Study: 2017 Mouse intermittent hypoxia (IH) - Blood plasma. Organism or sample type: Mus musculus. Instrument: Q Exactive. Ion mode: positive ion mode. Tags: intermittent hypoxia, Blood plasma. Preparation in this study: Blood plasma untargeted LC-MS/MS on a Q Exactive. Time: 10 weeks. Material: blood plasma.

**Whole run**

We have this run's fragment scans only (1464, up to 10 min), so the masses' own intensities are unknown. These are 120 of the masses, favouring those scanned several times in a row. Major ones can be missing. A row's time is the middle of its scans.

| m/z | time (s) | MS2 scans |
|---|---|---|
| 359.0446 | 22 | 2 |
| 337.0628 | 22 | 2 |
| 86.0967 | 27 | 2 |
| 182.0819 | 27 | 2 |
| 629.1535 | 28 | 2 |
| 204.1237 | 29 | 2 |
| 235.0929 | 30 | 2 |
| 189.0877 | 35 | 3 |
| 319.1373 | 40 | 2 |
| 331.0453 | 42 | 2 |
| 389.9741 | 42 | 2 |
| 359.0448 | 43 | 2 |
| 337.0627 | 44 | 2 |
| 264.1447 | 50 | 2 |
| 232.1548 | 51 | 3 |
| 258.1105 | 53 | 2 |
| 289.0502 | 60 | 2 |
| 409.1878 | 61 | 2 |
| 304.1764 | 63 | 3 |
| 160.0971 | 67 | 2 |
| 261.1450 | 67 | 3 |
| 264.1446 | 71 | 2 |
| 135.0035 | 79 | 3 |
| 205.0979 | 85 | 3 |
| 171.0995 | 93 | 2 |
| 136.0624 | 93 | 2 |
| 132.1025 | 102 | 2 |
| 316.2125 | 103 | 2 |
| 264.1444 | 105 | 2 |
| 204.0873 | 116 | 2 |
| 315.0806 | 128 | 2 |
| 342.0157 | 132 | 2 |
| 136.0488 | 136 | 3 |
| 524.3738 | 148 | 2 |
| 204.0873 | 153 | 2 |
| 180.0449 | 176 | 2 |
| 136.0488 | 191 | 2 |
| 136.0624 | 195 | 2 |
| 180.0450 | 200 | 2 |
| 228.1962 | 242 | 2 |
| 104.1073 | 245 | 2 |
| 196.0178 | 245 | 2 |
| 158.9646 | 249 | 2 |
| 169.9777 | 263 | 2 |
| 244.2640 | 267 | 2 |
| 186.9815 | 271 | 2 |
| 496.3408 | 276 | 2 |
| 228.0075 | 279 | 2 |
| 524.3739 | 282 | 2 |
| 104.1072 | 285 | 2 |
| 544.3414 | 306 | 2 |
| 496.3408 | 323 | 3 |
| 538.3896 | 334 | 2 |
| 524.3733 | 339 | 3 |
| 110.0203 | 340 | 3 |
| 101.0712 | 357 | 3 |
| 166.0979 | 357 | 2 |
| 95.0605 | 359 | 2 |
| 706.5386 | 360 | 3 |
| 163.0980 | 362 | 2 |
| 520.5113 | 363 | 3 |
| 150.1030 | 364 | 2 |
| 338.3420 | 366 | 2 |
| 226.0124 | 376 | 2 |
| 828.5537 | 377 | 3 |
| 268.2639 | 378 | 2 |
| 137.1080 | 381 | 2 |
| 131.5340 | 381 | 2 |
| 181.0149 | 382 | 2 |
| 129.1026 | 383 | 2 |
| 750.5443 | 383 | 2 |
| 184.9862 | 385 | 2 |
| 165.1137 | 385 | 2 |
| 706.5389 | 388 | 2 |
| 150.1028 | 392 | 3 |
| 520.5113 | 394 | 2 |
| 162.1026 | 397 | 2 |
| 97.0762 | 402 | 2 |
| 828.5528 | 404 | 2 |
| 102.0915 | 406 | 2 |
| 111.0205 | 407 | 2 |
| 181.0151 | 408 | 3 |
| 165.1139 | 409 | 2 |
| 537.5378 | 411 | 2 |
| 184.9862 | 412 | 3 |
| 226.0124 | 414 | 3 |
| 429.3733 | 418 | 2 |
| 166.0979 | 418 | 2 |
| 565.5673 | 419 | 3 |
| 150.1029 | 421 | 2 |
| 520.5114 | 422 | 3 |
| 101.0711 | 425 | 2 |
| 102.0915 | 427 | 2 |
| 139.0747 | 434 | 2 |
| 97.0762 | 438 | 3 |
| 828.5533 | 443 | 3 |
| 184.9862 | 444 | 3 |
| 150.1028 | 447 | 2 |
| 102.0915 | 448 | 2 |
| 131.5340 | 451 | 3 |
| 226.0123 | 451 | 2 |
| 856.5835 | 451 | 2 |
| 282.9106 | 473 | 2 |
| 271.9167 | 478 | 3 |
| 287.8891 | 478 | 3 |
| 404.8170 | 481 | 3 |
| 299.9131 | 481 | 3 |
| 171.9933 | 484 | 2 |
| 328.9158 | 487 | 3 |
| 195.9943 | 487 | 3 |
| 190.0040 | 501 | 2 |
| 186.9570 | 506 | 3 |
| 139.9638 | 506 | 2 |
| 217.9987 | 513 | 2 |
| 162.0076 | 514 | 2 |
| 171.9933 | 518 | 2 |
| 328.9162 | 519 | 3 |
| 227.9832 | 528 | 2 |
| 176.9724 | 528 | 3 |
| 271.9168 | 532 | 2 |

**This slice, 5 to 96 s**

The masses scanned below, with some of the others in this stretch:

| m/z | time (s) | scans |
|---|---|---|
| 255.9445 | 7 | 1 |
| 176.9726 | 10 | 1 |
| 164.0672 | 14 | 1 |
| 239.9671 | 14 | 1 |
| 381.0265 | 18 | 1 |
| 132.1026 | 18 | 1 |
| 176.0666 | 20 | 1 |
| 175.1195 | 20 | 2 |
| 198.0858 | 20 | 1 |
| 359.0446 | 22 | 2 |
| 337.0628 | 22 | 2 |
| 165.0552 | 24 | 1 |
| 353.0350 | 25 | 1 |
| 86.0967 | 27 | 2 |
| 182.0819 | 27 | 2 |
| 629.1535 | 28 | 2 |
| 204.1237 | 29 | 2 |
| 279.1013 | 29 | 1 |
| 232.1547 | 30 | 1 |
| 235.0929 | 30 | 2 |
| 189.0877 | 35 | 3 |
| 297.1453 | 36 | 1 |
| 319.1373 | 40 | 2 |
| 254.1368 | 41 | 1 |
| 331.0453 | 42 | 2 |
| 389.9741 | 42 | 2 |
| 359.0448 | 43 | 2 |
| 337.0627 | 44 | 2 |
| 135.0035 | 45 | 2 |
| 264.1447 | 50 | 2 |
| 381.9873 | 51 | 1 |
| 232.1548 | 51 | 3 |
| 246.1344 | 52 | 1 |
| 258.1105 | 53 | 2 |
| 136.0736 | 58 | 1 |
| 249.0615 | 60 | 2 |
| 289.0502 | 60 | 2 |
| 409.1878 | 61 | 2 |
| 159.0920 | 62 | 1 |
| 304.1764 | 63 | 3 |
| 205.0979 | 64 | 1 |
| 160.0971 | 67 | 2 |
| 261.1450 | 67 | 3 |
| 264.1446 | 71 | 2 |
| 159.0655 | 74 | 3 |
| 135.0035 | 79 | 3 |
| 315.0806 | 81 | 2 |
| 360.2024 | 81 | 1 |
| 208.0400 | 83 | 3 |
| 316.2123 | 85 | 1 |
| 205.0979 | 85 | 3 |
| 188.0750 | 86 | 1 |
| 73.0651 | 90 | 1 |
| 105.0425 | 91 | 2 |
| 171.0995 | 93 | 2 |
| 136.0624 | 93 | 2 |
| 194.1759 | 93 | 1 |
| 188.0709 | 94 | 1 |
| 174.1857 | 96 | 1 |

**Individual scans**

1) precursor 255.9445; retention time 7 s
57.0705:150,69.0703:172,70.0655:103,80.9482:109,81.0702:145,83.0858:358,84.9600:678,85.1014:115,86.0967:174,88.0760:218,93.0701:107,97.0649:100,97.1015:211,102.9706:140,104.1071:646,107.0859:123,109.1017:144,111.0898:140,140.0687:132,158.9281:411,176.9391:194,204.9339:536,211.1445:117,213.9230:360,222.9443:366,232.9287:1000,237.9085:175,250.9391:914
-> Reads as inorganic or metal-containing ion. This scan alone may not settle the call. Estimated probability 0.78.

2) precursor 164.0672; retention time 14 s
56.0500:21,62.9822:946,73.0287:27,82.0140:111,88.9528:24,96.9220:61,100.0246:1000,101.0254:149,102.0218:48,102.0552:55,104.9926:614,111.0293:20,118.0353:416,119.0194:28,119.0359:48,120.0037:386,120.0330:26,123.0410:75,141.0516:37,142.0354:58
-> Neutral losses: C3H9N to 104.9926. By mass alone: 102.0552 C4H8NO2+. No formula scored well. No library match.

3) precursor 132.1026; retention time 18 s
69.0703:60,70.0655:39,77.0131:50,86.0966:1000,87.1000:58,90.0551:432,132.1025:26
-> Tentatively Leucine, CC(C)CC(N)C(=O)O or a related isomer (C6H13NO2, [M+H]+). Estimated probability 0.55. Likely class: Carboxylic acids and derivatives.
Fragment ions: 132.1025 precursor; 90.0551 C3H8NO2+ (loss of C3H6); 86.0966 C5H12N+ (loss of CH2O2); 69.0703 C5H9+ (loss of CH5NO2)

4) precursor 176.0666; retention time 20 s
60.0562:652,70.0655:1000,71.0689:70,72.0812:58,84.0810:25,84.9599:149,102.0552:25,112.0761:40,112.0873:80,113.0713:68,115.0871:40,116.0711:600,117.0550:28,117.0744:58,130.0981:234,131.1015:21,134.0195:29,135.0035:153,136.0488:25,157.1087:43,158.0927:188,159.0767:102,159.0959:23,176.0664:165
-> Comes out with scan 3, and together they fit one molecule, C6H13NO2, as [M+H]+ there and [M+2Na-H]+ here. Going by this scan only: By mass alone: 113.0713 C5H9N2O+, 72.0812 C4H10N+. Candidate ion formulas, none certain: C5H10N3O4+ 0.19. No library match.

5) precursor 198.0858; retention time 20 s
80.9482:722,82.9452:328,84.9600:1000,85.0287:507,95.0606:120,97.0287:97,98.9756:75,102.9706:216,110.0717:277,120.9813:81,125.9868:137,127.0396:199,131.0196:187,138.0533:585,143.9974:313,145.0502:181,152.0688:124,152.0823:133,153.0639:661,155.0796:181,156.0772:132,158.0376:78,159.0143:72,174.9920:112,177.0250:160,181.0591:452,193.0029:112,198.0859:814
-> Neutral losses: NH3 to 181.0591, HNCO to 155.0796, CH3NO to 153.0639. By mass alone: 95.0606 C5H7N2+, 85.0287 C4H5O2+. No formula scored well. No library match.

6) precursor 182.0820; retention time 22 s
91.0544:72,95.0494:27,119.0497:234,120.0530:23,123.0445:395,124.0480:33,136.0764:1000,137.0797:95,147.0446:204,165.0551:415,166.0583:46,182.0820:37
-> Level 2: Tyrosine | C9H11NO3 | [M+H]+ | NC(Cc1ccc(O)cc1)C(=O)O. Compound class: Organic acids and derivatives / Carboxylic acids and derivatives.
Fragment ions: 182.0820 precursor; 165.0551 C9H9O3+ (loss of NH3); 147.0446 C9H7O2+ (loss of H2O + NH3); 136.0764 C8H10NO+ (loss of CH2O2); 123.0445 C7H7O2+ (loss of C2H5NO); 119.0497 C8H7O+ (loss of CH5NO2); 95.0494 C6H7O+ (loss of C3H5NO2); 91.0544 C7H7+ (loss of C2H5NO3)

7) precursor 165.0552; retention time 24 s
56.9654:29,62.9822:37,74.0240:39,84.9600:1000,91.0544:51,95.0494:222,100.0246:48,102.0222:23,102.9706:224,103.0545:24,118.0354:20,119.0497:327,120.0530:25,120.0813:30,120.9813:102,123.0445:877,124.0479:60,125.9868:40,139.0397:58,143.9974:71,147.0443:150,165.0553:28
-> Appears at about the same time as scan 6, and together they fit one molecule, C9H11NO3, as [M+H]+ there and [M+H-NH3]+ here. That would make the ion C9H9O3+.
Fragment ions: 165.0553 precursor; 147.0443 C9H7O2+ (loss of H2O); 139.0397 C7H7O3+ (loss of C2H2); 123.0445 C7H7O2+ (loss of C2H2O); 119.0497 C8H7O+ (loss of CH2O2); 95.0494 C6H7O+ (loss of C3H2O2); 91.0544 C7H7+ (loss of C2H2O3)

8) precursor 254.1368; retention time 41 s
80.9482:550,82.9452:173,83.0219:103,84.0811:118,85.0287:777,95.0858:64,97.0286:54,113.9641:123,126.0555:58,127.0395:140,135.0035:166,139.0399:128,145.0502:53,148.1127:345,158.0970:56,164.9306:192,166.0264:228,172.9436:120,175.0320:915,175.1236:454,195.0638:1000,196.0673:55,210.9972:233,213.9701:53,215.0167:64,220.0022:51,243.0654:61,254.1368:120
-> The ion is C11H21NNaO4+. This ion alone may not settle the call.

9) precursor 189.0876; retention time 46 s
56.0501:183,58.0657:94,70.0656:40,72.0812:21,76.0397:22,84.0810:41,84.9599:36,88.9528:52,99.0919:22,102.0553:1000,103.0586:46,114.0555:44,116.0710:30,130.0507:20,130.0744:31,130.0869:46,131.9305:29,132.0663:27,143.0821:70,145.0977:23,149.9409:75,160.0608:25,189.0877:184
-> [M+H]+ of C7H12N2O4; best candidate, uncertain: 2-[3-(carboxymethyl)imidazolidin-1-yl]acetic acid, O=C(O)CN1CCN(CC(=O)O)C1. Estimated probability 0.62. Likely class: Carboxylic acids and derivatives.
Fragment ions: 189.0877 precursor; 143.0821 C6H11N2O2+ (loss of CH2O2); 130.0869 C6H12NO2+ (loss of CHNO2); 114.0555 C5H8NO2+ (loss of C2H5NO2); 102.0553 C4H8NO2+ (loss of C3H5NO2); 84.0810 C5H10N+; 70.0656 C4H8N+; 58.0657 C3H8N+; 56.0501 C3H6N+
Structure candidates for C7H12N2O4 [M+H]+, most likely first: 2-[3-(carboxymethyl)imidazolidin-1-yl]acetic acid, O=C(O)CN1CCN(CC(=O)O)C1: 0.62; none of these: 0.38

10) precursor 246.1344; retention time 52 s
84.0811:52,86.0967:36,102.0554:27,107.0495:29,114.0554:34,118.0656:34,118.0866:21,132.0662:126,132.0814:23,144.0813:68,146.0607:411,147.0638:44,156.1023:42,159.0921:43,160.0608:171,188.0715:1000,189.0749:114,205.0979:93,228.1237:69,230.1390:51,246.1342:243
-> Best ion formula, uncertain: C11H20NO5+. The call may need more than this one scan.

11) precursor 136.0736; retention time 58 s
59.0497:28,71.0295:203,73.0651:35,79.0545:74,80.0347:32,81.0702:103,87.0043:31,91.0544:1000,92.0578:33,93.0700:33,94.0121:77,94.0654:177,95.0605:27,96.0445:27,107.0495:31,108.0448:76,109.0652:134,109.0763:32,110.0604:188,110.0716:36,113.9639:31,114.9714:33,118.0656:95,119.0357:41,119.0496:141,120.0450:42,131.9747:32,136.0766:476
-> The ion is C6H11NNaO+. This ion alone may not settle the call.

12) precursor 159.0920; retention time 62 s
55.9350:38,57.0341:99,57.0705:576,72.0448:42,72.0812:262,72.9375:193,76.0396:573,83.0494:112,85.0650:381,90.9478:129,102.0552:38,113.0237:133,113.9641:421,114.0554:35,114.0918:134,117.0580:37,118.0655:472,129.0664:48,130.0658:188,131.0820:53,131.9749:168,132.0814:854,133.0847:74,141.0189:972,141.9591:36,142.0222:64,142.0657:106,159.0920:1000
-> Best ion formula, uncertain: C10H11N2+.

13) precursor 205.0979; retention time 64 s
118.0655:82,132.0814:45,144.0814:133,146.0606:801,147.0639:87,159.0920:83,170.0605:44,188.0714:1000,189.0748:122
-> C11H12N2O2, seen as [M+H]+. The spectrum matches Tryptophan, c1[nH]c2ccccc2c1CC(N)C(=O)O (MSI level 2). Ambiguous: O=C(O)CNCc1c[nH]c2ccccc12 fits too. Belongs to Organoheterocyclic compounds > Indoles and derivatives.
Fragment ions: 188.0714 C11H10NO2+ (loss of NH3); 170.0605 C11H8NO+ (loss of H2O + NH3); 159.0920 C10H11N2+ (loss of CH2O2); 146.0606 C9H8NO+ (loss of C2H5NO); 144.0814 C10H10N+ (loss of CH3NO2); 132.0814 C9H10N+ (loss of C2H3NO2); 118.0655 C8H8N+ (loss of C3H5NO2)

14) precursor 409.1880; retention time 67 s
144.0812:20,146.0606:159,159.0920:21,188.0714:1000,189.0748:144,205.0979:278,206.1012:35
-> Appears at about the same time as scan 13, and the two masses fit one molecule, C11H12N2O2, as [M+H]+ there and [2M+H]+ here. So this ion is probably C22H25N4O4+.
Fragment ions: 205.0979 C11H13N2O2+; 188.0714 C11H10NO2+; 146.0606 C9H8NO+

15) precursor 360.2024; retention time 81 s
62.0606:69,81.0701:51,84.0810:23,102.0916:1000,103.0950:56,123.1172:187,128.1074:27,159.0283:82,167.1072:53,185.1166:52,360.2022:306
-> Likely formula C17H29NO7 ([M+H]+, ion C17H30NO7+). Estimated probability 0.90.
Fragment ions: 360.2022 precursor; 185.1166 C10H17O3+; 167.1072 C10H15O2+; 159.0283 C6H7O5+; 123.1172 C9H15+; 102.0916 C5H12NO+; 81.0701 C6H9+; 62.0606 C2H8NO+
Structure candidates for C17H29NO7 [M+H]+, most likely first: CC1(C)CC(OC(=O)CC(CC(=O)O)C(=O)O)CC(C)(C)N1CCO (in silico): 0.13; none of these: 0.87

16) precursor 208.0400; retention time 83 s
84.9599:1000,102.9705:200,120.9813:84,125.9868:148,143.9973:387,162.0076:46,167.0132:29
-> Probably not a sample metabolite as such: calcium adduct ion, CaC7H10N3O2+. Estimated probability 0.80.

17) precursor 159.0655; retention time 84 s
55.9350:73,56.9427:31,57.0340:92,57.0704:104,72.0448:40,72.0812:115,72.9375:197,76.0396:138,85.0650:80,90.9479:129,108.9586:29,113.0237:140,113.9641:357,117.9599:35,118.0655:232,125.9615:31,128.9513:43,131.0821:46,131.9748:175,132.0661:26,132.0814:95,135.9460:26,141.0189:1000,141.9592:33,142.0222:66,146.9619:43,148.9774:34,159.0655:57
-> Best ion formula, uncertain: C7H11O4+. This scan alone may not settle the call. Some main peaks are unassigned, so the spectrum may be mixed.

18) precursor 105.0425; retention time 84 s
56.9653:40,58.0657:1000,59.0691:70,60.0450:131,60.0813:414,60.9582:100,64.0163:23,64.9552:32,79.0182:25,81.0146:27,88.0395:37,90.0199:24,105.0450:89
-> The ion is C4H6N2Na+. This ion alone may not settle the call.

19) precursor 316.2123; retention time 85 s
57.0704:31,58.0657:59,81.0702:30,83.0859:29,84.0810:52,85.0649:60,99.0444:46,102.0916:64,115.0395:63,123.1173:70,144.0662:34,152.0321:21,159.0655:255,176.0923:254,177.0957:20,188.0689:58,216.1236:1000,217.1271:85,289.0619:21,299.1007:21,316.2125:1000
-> [M+H]+ of C16H29NO5; best candidate, uncertain: COC(=O)CCC(=O)OCCN1C(C)(C)CC(O)CC1(C)C. Estimated probability 0.65.
Fragment ions: 316.2125 precursor; 216.1236 C10H18NO4+; 176.0923 C7H14NO4+; 159.0655 C7H11O4+; 123.1173 C9H15+; 115.0395 C5H7O3+; 102.0916 C5H12NO+; 99.0444 C5H7O2+; 85.0649 C5H9O+; 84.0810 C5H10N+; 58.0657 C3H8N+
Structure candidates for C16H29NO5 [M+H]+, most likely first: COC(=O)CCC(=O)OCCN1C(C)(C)CC(O)CC1(C)C: 0.65; C=C(CC(=O)OC)OOCCN1C(C)(C)CC(O)CC1(C)C: 0.06; COC(=O)CCC(=O)OCCN1C(C)(C)CCC(O)C1(C)C: 0.03; none of these: 0.26

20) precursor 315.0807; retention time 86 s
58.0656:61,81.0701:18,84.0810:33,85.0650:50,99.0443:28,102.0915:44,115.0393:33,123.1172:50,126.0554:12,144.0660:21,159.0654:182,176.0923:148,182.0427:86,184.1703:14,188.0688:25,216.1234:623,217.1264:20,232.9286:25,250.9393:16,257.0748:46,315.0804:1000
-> The ion is C10H16N2NaO8+.

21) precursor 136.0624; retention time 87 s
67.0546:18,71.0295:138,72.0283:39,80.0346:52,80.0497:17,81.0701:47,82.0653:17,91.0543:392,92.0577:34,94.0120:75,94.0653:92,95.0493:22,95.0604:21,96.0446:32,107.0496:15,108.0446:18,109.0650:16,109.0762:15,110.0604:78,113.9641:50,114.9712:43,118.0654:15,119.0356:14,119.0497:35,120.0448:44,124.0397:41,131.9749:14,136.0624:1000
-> Best ion formula, uncertain: C5H6N5+.

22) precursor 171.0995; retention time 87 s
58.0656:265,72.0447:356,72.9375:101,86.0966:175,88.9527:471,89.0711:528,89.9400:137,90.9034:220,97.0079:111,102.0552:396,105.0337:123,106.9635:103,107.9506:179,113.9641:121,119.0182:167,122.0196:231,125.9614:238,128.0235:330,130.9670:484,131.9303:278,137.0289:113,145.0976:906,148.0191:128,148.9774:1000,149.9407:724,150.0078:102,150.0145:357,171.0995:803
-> By mass alone: 102.0552 C4H8NO2+. No formula scored well. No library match.

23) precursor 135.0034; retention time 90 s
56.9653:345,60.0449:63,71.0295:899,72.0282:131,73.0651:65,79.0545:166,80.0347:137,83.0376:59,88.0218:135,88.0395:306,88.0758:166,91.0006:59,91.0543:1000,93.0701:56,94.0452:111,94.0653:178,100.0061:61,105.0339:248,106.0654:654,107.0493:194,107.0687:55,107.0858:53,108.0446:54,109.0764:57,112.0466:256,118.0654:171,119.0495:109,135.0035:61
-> Best ion formula, uncertain: C2H3N2O5+. May be an in-source fragment.

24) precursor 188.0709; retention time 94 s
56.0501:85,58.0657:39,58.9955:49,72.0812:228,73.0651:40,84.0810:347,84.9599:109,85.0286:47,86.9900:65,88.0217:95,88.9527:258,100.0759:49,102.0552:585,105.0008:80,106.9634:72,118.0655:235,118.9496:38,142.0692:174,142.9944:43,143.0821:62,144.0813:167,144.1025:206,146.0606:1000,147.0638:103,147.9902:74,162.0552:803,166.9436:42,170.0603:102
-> The ion is C11H10NO2+. Estimated probability 0.98.
Fragment ions: 170.0603 C11H8NO+ (loss of H2O); 162.0552 C9H8NO2+ (loss of C2H2); 146.0606 C9H8NO+ (loss of C2H2O); 144.0813 C10H10N+ (loss of CO2); 118.0655 C8H8N+ (loss of C3H2O2); 85.0286 C4H5O2+; 56.0501 C3H6N+

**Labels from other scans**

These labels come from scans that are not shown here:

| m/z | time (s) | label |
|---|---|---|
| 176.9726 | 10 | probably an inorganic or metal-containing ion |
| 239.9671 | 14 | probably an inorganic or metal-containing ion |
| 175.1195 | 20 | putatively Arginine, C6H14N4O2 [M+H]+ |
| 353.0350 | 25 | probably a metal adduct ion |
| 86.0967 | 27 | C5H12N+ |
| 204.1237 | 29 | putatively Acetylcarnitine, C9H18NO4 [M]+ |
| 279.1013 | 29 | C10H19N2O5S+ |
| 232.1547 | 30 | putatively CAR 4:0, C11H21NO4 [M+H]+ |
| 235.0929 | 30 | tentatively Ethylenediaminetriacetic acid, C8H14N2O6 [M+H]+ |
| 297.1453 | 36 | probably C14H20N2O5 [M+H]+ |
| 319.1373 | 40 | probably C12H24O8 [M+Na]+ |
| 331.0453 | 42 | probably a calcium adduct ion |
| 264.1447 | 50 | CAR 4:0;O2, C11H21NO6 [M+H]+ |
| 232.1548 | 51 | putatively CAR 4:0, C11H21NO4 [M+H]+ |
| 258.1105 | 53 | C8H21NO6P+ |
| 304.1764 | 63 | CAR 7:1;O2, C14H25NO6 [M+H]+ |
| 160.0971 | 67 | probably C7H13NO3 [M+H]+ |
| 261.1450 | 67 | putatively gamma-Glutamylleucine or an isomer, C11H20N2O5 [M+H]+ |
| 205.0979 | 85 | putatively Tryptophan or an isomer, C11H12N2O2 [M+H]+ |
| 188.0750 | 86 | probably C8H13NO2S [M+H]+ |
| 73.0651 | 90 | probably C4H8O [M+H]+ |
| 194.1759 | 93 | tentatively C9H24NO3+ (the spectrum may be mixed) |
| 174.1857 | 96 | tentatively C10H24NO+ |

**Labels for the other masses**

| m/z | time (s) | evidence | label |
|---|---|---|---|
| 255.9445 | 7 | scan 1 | probably an inorganic or metal-containing ion |
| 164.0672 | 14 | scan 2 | unknown |
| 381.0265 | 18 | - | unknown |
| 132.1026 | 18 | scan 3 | tentatively Leucine or an isomer, C6H13NO2 [M+H]+ |
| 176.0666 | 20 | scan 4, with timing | probably [M+2Na-H]+ of the molecule that gives 132.1026 (tentatively Leucine or an isomer) |
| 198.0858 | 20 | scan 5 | unknown |
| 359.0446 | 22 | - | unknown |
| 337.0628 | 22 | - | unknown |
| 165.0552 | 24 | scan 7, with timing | probably [M+H-NH3]+ of the molecule that gives 182.0819 (putatively Tyrosine) |
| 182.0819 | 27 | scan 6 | putatively Tyrosine, C9H11NO3 [M+H]+ |
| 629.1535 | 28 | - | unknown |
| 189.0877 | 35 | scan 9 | tentatively 2-[3-(carboxymethyl)imidazolidin-1-yl]acetic acid, C7H12N2O4 [M+H]+ |
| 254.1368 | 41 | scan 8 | probably C11H21NNaO4+ |
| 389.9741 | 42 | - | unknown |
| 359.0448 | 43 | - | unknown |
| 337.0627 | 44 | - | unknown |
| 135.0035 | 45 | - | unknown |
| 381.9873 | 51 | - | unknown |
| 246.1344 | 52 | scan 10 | tentatively C11H20NO5+ |
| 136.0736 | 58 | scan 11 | probably C6H11NNaO+ |
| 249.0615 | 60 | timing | probably [M+2Na-H]+ of the molecule that gives 205.0979 (putatively Tryptophan or an isomer) |
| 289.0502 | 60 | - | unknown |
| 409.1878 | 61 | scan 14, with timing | probably [2M+H]+ of the molecule that gives 205.0979 (putatively Tryptophan or an isomer) |
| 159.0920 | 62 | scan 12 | tentatively C10H11N2+ |
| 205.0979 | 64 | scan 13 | putatively Tryptophan or an isomer, C11H12N2O2 [M+H]+ |
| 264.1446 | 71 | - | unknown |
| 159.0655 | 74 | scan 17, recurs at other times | tentatively C7H11O4+ (the spectrum may be mixed) (perhaps background, or a peak's tail) |
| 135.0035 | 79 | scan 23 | tentatively C2H3N2O5+ |
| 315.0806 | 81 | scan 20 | probably C10H16N2NaO8+ |
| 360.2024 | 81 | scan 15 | probably C17H29NO7 [M+H]+ |
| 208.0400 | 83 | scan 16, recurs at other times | probably a calcium adduct ion (perhaps background, or a peak's tail) |
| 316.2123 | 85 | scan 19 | tentatively COC(=O)CCC(=O)OCCN1C(C)(C)CC(O)CC1(C)C, C16H29NO5 [M+H]+, usually a lab contaminant |
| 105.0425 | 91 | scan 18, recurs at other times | probably C4H6N2Na+ (perhaps background, or a peak's tail) |
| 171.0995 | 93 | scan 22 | unknown |
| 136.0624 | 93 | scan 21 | tentatively C5H6N5+ |
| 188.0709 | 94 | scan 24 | C11H10NO2+ |

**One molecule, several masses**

- At 18 s, 2 masses probably come from one molecule, tentatively Leucine or an isomer (C6H13NO2): 132.1026 [M+H]+ and 176.0666 [M+2Na-H]+.
- At 27 s, 2 masses probably come from one molecule, putatively Tyrosine (C9H11NO3): 182.0819 [M+H]+ and 165.0552 [M+H-NH3]+.
- At 64 s, 3 masses probably come from one molecule, putatively Tryptophan or an isomer (C11H12N2O2): 205.0979 [M+H]+, 249.0615 [M+2Na-H]+ and 409.1878 [2M+H]+.